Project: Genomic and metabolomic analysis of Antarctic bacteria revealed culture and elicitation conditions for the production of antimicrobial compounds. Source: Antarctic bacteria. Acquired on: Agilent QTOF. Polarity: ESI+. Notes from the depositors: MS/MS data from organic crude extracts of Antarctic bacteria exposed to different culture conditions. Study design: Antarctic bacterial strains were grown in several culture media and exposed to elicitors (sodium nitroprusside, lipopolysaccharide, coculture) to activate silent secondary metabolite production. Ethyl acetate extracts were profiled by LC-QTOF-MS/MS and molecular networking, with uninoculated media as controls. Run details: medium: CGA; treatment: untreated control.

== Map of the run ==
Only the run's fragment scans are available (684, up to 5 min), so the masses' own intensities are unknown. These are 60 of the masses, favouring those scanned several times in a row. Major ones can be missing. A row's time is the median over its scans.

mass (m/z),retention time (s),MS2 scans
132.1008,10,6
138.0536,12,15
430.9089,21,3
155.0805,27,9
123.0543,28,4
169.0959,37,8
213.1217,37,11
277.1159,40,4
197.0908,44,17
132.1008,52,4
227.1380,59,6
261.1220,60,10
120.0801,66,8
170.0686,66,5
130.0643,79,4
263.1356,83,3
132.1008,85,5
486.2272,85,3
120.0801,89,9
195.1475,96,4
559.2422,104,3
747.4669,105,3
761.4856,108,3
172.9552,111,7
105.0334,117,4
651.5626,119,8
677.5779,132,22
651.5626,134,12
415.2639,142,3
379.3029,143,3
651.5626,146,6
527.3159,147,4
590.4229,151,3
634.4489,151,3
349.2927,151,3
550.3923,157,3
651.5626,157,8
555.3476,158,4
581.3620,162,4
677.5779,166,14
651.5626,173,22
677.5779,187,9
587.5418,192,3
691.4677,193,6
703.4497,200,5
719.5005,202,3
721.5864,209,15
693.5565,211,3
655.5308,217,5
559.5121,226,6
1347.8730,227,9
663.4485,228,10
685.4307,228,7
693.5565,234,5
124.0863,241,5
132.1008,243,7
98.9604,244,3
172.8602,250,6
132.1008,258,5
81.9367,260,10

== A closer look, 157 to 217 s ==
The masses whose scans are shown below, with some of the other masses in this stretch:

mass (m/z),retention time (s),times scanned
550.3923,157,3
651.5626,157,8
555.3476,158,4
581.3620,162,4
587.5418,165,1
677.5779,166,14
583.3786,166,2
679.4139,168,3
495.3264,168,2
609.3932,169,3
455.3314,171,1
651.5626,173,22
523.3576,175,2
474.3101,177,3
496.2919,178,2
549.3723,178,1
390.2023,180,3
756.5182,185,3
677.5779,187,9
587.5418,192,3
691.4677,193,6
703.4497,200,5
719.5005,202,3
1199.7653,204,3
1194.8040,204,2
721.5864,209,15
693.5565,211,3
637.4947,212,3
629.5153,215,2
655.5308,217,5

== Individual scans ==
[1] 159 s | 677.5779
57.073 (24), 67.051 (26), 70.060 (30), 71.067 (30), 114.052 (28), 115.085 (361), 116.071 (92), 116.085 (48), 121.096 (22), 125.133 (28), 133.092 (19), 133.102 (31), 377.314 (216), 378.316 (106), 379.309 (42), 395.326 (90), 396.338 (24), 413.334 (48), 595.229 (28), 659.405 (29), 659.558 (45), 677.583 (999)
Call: [M+H]+ of C41H76N2O5; a weak lead is CCCCCCCCC=CCCCCCCCC(=O)OC(C=CCCCCCCCC)CCCCCCC(=O)NC(CCCN)C(=O)O or something close to it. A better scan would help confirm this.
Peaks: 677.583: C41H77N2O5+ precursor | 413.334: C23H45N2O4+ | 395.326: C23H43N2O3+ | 377.314: C23H41N2O2+ | 133.102: C10H13+ | 125.133: C9H17+ | 121.096: C4H13N2O2+ | 116.071: C5H10NO2+ | 115.085: C5H11N2O+
Structure candidates for C41H76N2O5 [M+H]+, most likely first: CCCCCCCCC=CCCCCCCCC(=O)OC(C=CCCCCCCCC)CCCCCCC(=O)NC(CCCN)C(=O)O (0.27) | other (0.73)

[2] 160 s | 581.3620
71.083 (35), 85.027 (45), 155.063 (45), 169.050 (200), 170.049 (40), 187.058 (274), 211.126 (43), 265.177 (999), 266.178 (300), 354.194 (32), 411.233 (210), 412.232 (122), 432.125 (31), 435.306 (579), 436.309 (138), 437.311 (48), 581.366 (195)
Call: Likely formula C30H54O9 ([M+Na]+, ion C30H54NaO9+). Class: Fatty Acyls.
Peaks: 581.366: C30H54NaO9+ precursor | 435.306: C24H44NaO5+ (loss of C6H10O4) | 187.058: C6H12NaO5+ | 169.050: C8H9O4+
Structure candidates for C30H54O9 [M+Na]+, most likely first: CCCCCCC=CCCCC(CC(=O)OC(CCCCCCC)CC(=O)O)OC1OC(C)C(O)C(O)C1O (0.24) | other (0.76)

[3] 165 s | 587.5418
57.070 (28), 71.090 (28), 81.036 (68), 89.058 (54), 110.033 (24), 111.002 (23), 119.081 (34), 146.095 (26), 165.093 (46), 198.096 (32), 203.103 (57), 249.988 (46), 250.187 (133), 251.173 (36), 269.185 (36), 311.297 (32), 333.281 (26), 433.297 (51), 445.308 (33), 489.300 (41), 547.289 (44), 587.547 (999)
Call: The ion is C36H72N2NaO2+. This ion alone may not settle the call.

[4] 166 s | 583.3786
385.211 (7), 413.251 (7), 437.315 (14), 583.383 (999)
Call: The ion is C30H56NaO9+. A better scan would help confirm this.

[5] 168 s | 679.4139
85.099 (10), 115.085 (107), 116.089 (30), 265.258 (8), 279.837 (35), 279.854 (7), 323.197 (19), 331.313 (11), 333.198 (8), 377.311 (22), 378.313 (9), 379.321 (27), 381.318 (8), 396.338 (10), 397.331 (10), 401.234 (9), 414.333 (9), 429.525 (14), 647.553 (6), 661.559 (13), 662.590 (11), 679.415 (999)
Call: The ion is C39H60NaO8+. This ion alone may not settle the call.

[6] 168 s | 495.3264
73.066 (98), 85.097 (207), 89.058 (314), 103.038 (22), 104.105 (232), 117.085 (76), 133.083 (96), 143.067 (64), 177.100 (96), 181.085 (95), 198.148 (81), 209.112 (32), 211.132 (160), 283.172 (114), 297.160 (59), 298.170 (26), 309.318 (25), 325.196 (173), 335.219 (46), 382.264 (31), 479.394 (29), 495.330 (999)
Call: By mass alone: 103.038 C4H7O3+, 89.058 C4H9O2+, 73.066 C4H9O+. Formula: undetermined. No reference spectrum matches.

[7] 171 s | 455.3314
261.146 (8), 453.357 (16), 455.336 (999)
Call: Tentative composition C24H48NaO6+. A better scan would help confirm this.

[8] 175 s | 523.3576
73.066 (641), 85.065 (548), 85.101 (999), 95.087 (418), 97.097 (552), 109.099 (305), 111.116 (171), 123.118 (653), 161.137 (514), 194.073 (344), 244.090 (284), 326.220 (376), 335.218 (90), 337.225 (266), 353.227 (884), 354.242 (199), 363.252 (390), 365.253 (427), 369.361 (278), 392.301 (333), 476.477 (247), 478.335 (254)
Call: Neutral losses: CH3NO to 478.335. By mass alone: 111.116 C8H15+, 95.087 C7H11+, 85.101 C6H13+, 73.066 C4H9O+. Formula: undetermined. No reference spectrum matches.

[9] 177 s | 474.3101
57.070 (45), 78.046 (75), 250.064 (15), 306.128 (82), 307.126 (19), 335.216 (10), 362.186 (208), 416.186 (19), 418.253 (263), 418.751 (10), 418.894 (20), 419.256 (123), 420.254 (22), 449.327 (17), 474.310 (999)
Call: Tentative composition C28H45NO3P+.
Peaks: 474.310: C28H45NO3P+ precursor | 418.253: C24H37NO3P+ (loss of C4H8) | 362.186: C20H29NO3P+ (loss of C8H16) | 57.070: C4H9+
Structure candidates for C28H44NO3P [M+H]+, most likely first: CC(C)(C)c1ccc(OP(N)(=O)Oc2ccc(C(C)(C)C)cc2C(C)(C)C)c(C(C)(C)C)c1 (in silico) (0.13) | other (0.87)

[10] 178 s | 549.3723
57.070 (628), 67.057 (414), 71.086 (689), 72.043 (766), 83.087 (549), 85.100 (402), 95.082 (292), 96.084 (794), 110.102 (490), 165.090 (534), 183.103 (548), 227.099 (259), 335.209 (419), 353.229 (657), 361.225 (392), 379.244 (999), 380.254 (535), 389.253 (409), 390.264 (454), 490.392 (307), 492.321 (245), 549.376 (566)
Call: By mass alone: 85.100 C6H13+, 72.043 C3H6NO+, 71.086 C5H11+, 57.070 C4H9+. Formula: undetermined. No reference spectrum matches.

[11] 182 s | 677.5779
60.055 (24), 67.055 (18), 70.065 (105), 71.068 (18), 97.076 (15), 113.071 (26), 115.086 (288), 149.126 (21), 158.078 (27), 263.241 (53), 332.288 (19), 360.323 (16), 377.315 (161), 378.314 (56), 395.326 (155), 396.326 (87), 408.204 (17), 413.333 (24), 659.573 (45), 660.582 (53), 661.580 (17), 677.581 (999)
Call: [M+H]+ of C41H76N2O5; a weak lead is CCCCCCCCC=CCCCCCCCC(=O)OC(C=CCCCCCCCC)CCCCCCC(=O)NC(CCCN)C(=O)O or something close to it.
Peaks: 677.581: C41H77N2O5+ precursor | 659.573: C41H75N2O4+ (loss of H2O) | 413.333: C23H45N2O4+ | 395.326: C23H43N2O3+ | 377.315: C23H41N2O2+ | 360.323: C24H42NO+ | 115.086: C5H11N2O+ | 113.071: C5H9N2O+ | 97.076: C5H9N2+ | 70.065: C4H8N+ | 67.055: C5H7+
Structure candidates for C41H76N2O5 [M+H]+, most likely first: CCCCCCCCC=CCCCCCCCC(=O)OC(C=CCCCCCCCC)CCCCCCC(=O)NC(CCCN)C(=O)O (0.33) | other (0.67)

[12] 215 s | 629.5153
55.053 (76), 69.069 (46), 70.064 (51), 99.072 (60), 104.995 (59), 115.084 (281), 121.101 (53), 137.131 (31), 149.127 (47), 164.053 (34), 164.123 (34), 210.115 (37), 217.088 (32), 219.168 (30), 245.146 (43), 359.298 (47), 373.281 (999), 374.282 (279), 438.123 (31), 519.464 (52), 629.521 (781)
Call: By mass alone: 121.101 C9H13+, 70.064 C4H8N+, 55.053 C4H7+. Formula: undetermined. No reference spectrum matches.

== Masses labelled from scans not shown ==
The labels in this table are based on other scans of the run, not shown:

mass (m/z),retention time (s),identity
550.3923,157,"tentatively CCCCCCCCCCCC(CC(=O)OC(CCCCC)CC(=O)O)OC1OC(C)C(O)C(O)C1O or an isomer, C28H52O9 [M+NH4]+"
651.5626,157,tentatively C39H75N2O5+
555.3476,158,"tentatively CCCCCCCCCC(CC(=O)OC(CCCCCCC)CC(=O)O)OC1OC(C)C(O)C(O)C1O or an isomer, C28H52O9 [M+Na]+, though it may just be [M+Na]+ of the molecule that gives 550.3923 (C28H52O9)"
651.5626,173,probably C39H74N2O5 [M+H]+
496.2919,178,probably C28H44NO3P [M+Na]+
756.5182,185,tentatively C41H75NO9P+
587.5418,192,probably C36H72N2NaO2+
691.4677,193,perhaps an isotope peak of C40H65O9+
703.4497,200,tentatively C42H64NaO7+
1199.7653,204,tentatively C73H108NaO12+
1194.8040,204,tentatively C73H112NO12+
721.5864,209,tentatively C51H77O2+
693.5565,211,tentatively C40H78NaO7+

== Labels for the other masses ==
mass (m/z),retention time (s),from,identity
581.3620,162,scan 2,probably C30H54O9 [M+Na]+
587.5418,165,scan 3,probably C36H72N2NaO2+
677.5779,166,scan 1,"tentatively CCCCCCCCC=CCCCCCCCC(=O)OC(C=CCCCCCCCC)CCCCCCC(=O)NC(CCCN)C(=O)O or an isomer, C41H76N2O5 [M+H]+"
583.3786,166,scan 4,probably C30H56NaO9+
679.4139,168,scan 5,probably C39H60NaO8+
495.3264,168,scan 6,unknown
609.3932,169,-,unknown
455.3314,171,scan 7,tentatively C24H48NaO6+
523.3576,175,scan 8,unknown
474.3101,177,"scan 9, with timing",probably [M+H]+ of the molecule that gives 496.2919 (C28H44NO3P)
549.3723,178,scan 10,unknown
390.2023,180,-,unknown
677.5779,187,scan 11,"tentatively CCCCCCCCC=CCCCCCCCC(=O)OC(C=CCCCCCCCC)CCCCCCC(=O)NC(CCCN)C(=O)O or an isomer, C41H76N2O5 [M+H]+"
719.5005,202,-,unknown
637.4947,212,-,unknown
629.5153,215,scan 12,unknown
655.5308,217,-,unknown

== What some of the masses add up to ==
- At 178 s, 2 masses probably come from one molecule, C28H44NO3P: 496.2919 [M+Na]+ and 474.3101 [M+H]+.